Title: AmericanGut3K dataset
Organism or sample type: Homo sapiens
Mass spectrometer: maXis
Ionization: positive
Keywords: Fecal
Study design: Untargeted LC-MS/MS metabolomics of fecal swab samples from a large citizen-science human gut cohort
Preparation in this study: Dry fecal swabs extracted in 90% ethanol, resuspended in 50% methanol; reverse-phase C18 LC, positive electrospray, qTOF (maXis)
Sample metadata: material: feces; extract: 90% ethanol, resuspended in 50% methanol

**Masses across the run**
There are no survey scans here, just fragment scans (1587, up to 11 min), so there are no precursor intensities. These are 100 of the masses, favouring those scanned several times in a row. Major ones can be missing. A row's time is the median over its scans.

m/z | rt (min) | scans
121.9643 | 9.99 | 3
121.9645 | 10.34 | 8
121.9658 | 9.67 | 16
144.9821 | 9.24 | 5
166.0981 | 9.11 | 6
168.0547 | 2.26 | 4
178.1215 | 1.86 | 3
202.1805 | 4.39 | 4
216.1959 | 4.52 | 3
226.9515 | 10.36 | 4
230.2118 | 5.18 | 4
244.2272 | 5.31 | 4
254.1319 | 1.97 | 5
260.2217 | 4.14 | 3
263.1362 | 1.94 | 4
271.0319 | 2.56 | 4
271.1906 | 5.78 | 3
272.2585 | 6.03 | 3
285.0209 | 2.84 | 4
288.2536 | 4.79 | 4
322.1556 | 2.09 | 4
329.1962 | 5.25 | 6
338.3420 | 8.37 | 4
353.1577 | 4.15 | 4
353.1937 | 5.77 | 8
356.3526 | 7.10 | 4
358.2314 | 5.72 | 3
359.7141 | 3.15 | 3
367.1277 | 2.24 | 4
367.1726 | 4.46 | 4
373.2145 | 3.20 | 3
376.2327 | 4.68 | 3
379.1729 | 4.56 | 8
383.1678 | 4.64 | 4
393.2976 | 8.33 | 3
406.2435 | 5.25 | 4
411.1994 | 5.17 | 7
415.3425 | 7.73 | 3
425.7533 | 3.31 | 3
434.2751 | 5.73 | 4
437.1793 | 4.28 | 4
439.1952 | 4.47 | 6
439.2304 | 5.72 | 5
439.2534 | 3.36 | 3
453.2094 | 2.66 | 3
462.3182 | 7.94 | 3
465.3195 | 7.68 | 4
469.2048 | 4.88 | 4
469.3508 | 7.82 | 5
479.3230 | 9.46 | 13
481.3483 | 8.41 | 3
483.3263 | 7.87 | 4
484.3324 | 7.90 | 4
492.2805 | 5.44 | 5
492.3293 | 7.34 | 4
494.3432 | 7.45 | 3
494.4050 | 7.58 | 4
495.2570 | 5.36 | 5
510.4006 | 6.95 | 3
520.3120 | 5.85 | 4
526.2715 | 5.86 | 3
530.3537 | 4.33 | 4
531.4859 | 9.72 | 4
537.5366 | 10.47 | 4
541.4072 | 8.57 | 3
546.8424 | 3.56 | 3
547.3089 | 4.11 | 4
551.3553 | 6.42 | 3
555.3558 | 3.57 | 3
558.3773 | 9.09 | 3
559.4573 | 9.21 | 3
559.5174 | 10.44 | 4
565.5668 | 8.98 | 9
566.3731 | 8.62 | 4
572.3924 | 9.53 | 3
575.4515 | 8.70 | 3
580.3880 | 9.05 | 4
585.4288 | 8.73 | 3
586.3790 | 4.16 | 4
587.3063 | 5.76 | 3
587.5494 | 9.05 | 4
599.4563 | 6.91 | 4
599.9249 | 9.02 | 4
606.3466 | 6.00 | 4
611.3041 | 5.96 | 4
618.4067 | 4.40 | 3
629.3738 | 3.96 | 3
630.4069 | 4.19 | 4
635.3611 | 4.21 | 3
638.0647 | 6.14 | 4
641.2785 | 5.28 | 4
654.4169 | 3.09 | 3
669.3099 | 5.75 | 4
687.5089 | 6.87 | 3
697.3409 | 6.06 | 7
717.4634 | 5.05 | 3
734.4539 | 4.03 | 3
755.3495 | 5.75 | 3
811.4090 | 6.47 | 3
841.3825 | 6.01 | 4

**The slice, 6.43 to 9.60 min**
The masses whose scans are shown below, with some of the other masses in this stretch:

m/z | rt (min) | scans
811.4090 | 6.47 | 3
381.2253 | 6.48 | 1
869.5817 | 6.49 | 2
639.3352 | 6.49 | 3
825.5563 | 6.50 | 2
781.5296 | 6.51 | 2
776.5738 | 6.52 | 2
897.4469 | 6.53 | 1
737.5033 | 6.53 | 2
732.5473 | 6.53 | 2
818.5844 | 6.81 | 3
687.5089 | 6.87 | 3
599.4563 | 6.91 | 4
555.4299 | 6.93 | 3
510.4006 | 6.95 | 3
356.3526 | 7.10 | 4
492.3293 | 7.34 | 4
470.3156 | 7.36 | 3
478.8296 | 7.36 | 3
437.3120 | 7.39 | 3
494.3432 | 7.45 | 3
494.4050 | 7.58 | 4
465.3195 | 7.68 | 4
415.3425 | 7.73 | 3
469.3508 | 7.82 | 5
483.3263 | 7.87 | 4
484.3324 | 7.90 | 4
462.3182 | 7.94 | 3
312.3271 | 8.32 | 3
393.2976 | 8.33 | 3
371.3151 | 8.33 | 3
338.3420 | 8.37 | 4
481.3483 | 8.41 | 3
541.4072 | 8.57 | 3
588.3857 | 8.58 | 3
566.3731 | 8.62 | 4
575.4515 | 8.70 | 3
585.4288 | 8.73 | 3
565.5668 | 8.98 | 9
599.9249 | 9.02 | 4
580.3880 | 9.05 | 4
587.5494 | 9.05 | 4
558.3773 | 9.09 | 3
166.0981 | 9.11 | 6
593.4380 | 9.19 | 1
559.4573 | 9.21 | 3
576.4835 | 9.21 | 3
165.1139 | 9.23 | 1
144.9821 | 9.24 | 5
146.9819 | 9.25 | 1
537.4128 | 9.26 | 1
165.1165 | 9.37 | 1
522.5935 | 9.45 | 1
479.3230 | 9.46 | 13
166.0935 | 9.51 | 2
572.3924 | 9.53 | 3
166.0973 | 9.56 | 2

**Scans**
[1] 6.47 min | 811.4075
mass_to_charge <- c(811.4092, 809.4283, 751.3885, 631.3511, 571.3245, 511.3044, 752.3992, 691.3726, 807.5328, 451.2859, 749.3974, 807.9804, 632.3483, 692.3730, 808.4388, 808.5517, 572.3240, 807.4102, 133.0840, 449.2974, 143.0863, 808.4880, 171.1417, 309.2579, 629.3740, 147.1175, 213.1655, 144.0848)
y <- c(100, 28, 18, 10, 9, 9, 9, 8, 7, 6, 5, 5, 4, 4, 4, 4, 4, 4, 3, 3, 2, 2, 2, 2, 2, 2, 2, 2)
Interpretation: Tentative composition C39H64NaO16+. This scan alone may not settle the call.

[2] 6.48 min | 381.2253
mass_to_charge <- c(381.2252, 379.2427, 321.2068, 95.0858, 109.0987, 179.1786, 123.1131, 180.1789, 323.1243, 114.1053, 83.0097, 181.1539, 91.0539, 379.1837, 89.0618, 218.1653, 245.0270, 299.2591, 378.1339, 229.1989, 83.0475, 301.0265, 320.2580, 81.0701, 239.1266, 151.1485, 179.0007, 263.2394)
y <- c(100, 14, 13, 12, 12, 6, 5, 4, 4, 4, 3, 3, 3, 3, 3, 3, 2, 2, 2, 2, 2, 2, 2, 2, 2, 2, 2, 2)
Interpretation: C19H34NaO6+; most likely C19H34O6 as [M+Na]+. No structure assigned. This scan alone may not settle the call. Confidence 0.90.
Peak assignments:
  81.0701: C6H9+
  83.0097: C2H4NaO2+
  83.0475: C3H8NaO+
  91.0539: C7H7+
  95.0858: C7H11+
  151.1485: C11H19+
  179.1786: C13H23+
  239.1266: C13H19O4+
  321.2068: C19H29O4+
  381.2252: C19H34NaO6+ precursor

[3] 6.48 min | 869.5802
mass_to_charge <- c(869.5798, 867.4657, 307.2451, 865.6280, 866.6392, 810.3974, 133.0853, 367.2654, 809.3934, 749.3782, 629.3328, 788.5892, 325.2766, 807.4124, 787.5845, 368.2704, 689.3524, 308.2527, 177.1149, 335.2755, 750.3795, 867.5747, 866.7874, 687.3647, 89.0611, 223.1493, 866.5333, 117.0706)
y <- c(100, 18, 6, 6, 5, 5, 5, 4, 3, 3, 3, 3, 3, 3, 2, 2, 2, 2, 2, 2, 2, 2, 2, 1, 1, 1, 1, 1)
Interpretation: Tentative composition C42H86NaO16+. This ion alone may not settle the call.

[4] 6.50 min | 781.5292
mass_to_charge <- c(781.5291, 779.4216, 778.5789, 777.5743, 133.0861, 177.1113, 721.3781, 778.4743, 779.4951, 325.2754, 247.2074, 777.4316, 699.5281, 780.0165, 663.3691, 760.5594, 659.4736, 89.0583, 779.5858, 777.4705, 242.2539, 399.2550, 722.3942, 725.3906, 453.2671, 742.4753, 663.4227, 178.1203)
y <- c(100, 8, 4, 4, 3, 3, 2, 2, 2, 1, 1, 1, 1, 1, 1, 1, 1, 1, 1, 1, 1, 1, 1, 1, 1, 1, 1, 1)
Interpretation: Tentative composition C38H78NaO14+. This ion alone may not settle the call.

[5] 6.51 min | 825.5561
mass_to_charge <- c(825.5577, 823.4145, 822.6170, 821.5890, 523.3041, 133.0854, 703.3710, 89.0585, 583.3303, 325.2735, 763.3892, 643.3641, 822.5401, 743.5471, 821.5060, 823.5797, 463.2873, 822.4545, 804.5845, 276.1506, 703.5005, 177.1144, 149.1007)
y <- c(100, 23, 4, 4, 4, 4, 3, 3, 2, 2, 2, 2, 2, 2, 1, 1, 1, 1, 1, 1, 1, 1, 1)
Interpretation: Tentative composition C40H82NaO15+. This ion alone may not settle the call.

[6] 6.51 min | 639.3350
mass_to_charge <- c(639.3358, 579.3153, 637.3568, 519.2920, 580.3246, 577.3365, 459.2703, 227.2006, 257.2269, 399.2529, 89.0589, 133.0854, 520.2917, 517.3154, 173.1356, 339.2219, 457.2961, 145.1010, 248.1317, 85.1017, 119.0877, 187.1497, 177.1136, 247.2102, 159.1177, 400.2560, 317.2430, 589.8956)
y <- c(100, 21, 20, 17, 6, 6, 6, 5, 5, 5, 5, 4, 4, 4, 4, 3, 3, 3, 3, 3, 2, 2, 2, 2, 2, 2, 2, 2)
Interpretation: Tentative composition C31H52NaO12+. This scan alone may not settle the call. Confidence 0.79.
Peak assignments:
  85.1017: C6H13+
  89.0589: C4H9O2+
  145.1010: C11H13+
  227.2006: C14H27O2+
  257.2269: C19H29+
  317.2430: C19H34NaO2+
  457.2961: C28H41O5+
  459.2703: C25H40NaO6+
  577.3365: C30H50NaO9+ (CH2O3 lost)
  580.3246: C31H48O10+•
  639.3358: C31H52NaO12+ precursor

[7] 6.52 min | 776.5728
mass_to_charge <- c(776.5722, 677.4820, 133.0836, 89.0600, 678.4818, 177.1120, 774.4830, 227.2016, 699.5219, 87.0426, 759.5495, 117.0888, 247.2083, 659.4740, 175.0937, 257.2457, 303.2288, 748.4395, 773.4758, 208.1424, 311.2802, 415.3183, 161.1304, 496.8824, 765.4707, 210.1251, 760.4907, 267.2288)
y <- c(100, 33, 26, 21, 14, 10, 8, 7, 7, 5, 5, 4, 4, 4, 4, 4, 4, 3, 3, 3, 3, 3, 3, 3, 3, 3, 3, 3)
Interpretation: Tentative composition C38H82NO14+. Confidence 0.57.
Peak assignments:
  89.0600: C4H9O2+
  257.2457: C16H33O2+
  415.3183: C27H43O3+
  659.4740: C36H67O10+
  677.4820: C36H69O11+
  699.5219: C36H75O12+ (C2H7NO2 lost)
  759.5495: C38H79O14+ (NH3 lost)
  776.5722: C38H82NO14+ precursor
Possible structures for C38H78O14 [M+NH4]+ (probability):
  CCCCCCCCCCCCOCCOCCOCCOCCOCCOCCOCCOCCOCCOCCOCCOCCOCCO (0.20)
  none of these (0.80)

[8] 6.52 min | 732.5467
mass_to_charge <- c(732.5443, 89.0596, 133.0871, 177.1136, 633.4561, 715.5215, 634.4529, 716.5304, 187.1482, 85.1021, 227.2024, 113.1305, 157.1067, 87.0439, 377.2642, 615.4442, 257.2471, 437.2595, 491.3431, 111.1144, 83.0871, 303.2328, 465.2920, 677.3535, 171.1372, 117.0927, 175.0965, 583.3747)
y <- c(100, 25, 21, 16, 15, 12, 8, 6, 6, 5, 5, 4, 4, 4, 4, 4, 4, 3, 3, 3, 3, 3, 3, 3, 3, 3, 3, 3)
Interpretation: Tentative composition C36H78NO13+. Confidence 0.67.
Peak assignments:
  87.0439: C4H7O2+
  89.0596: C4H9O2+
  171.1372: C10H19O2+
  175.0965: C8H15O4+
  187.1482: C14H19+
  257.2471: C16H33O2+
  303.2328: C20H31O2+
  615.4442: C34H63O9+
  633.4561: C34H65O10+
  634.4529: C33H64NO10+
  715.5215: C36H75O13+ (NH3 lost)
  732.5443: C36H78NO13+ precursor

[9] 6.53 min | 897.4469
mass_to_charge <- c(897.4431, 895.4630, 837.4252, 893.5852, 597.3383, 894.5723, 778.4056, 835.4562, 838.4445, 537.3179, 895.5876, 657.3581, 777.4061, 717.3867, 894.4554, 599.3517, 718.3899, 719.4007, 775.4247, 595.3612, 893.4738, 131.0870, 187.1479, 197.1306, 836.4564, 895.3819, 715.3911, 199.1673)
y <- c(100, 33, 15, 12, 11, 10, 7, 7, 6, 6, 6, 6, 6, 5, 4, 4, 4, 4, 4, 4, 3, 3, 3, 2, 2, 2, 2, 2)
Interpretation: Tentative composition C43H70NaO18+. This scan alone may not settle the call.

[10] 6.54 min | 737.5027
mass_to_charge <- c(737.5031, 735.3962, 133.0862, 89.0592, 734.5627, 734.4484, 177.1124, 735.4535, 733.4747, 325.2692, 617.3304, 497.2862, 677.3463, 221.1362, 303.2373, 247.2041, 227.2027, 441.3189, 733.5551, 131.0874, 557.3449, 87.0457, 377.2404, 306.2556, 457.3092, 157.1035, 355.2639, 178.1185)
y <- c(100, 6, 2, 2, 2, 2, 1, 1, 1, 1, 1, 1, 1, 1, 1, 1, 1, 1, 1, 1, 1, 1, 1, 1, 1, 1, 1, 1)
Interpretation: Tentative composition C36H74NaO13+. This ion alone may not settle the call.

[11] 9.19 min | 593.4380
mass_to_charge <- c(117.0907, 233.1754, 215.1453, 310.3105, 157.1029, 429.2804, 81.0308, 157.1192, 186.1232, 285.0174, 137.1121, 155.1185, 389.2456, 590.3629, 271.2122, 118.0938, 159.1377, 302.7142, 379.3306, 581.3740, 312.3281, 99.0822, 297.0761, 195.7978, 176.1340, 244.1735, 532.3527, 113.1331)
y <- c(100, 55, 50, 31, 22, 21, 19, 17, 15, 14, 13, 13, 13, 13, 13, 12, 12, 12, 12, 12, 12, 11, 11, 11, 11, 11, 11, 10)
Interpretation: Tentative composition C30H61N2O9+. This scan alone may not settle the call.

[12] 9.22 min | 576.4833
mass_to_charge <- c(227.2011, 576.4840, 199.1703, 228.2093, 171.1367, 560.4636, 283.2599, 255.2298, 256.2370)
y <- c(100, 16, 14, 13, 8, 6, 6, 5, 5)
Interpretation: Tentative composition C32H66NO7+. This ion alone may not settle the call. Confidence 0.88.
Peak assignments:
  171.1367: C10H19O2+
  227.2011: C14H27O2+
  255.2298: C16H31O2+
  576.4840: C32H66NO7+ precursor

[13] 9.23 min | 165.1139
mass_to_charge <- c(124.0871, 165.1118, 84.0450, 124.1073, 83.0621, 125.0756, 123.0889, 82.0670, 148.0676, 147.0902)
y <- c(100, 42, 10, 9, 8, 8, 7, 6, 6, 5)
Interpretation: The ion is C8H13N4+. This scan alone may not settle the call. Confidence 0.92.
Peak assignments:
  124.0871: C6H10N3+ (C2H3N lost)
  165.1118: C8H13N4+ precursor

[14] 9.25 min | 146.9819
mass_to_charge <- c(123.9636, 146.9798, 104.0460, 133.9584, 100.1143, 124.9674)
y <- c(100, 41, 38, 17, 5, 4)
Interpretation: Reads as inorganic or metal-containing ion. Confidence 0.80.

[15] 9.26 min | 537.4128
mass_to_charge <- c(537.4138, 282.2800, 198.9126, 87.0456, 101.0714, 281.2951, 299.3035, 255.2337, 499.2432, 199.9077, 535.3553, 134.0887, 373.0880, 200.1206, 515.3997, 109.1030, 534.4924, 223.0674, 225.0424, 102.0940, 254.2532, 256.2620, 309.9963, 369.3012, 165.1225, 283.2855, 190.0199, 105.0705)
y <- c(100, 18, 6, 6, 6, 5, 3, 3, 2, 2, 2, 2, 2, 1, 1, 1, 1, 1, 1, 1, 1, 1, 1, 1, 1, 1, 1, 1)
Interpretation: Tentative composition C30H58NaO6+. This ion alone may not settle the call.

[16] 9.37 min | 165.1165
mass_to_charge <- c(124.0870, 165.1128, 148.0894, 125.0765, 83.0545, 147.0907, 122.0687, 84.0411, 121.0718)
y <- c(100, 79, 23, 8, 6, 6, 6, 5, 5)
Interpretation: Neutral losses: NH3 to 148.0894.

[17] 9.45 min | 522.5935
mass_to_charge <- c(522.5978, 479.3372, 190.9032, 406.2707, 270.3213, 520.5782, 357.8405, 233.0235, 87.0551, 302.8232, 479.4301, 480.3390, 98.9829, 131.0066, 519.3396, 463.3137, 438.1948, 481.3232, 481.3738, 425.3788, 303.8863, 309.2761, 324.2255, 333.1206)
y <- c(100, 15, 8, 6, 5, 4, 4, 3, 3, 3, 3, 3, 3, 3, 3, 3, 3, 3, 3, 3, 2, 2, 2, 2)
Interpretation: Tentative composition C36H76N+. This scan alone may not settle the call.

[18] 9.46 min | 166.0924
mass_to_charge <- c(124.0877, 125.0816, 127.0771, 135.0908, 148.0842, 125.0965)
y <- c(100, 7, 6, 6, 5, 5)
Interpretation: No annotation.

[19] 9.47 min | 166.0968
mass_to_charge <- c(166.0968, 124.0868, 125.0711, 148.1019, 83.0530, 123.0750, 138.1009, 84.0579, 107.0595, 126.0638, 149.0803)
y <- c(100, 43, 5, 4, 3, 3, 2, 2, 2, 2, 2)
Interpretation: C8H12N3O+; most likely C8H11N3O as [M+H]+. No structure assigned. This scan alone may not settle the call. Confidence 0.90.
Peak assignments:
  107.0595: C6H7N2+ (C2H5NO lost)
  124.0868: C6H10N3+ (C2H2O lost)
  125.0711: C6H9N2O+ (C2H3N lost)
  166.0968: C8H12N3O+ precursor

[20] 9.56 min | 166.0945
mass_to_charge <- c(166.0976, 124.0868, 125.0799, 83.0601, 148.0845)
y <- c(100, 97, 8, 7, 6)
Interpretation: Low-mass fragments fit 83.0601 C4H7N2+. Tentative formulas, best first: C6H13N3NaO+ 0.11.

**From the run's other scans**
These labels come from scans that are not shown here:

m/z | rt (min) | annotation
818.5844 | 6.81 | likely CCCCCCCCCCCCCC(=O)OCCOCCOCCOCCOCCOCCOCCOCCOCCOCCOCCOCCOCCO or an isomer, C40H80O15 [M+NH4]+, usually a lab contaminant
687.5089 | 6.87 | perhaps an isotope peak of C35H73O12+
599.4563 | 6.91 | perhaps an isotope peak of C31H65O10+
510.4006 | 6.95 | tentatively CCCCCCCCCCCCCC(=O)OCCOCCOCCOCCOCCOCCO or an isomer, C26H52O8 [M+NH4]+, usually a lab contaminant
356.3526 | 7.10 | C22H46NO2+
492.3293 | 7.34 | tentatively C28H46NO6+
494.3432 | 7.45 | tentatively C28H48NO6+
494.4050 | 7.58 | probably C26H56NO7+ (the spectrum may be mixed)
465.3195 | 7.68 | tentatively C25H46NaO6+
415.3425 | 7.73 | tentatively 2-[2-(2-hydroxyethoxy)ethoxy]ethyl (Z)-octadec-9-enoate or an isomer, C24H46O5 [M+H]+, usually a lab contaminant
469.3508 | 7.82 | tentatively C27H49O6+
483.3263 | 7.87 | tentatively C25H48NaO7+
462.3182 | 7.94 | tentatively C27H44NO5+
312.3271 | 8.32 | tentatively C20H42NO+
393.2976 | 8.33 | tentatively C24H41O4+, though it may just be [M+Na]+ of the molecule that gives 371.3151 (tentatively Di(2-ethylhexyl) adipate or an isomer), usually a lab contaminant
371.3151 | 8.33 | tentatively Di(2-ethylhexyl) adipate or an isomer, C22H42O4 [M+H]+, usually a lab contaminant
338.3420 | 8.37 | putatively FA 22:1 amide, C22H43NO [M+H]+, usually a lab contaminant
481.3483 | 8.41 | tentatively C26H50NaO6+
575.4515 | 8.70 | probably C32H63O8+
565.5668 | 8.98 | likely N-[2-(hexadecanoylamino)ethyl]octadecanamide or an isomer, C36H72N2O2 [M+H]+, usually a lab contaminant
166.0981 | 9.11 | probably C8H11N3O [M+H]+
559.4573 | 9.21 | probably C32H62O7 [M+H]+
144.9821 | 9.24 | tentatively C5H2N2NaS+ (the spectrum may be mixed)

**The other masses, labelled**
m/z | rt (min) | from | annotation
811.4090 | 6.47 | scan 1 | tentatively C39H64NaO16+
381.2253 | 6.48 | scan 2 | probably C19H34O6 [M+Na]+
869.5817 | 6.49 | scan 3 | tentatively C42H86NaO16+
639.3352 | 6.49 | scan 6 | tentatively C31H52NaO12+
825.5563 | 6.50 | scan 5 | tentatively C40H82NaO15+
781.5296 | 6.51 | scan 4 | tentatively C38H78NaO14+
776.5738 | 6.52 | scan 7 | tentatively C38H82NO14+, in a PEG-type series, so probably a contaminant
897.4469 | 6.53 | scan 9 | tentatively C43H70NaO18+
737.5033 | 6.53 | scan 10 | tentatively C36H74NaO13+
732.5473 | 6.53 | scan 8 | tentatively C36H78NO13+, in a PEG-type series, so probably a contaminant
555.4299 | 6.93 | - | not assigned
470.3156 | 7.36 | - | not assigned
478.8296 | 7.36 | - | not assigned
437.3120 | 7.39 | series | likely a PEG-type polymer or detergent, one of a series with steps of C2H4O
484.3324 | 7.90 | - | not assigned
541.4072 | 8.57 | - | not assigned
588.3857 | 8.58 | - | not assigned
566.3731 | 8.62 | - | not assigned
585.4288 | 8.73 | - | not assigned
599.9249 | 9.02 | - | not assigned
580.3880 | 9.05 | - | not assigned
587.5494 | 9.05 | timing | probably [M+Na]+ of the molecule that gives 565.5668 (likely N-[2-(hexadecanoylamino)ethyl]octadecanamide or an isomer), usually a lab contaminant
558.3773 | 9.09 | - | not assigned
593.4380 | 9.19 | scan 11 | tentatively C30H61N2O9+
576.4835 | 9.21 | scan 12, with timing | probably [M+NH4]+ of the molecule that gives 559.4573 (C32H62O7)
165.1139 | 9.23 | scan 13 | probably C8H13N4+
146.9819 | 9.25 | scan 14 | probably an inorganic or metal-containing ion
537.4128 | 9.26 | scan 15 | tentatively C30H58NaO6+
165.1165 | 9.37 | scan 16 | not assigned
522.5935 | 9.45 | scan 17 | tentatively C36H76N+
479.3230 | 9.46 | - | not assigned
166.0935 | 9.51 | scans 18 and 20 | not assigned
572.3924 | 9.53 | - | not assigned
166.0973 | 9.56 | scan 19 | probably C8H11N3O [M+H]+

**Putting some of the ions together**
- At 8.98 min, 2 masses probably come from one molecule, likely N-[2-(hexadecanoylamino)ethyl]octadecanamide or an isomer (C36H72N2O2), usually a lab contaminant: 565.5668 [M+H]+ and 587.5494 [M+Na]+.
- At 9.21 min, 2 masses probably come from one molecule, C32H62O7: 559.4573 [M+H]+ and 576.4835 [M+NH4]+.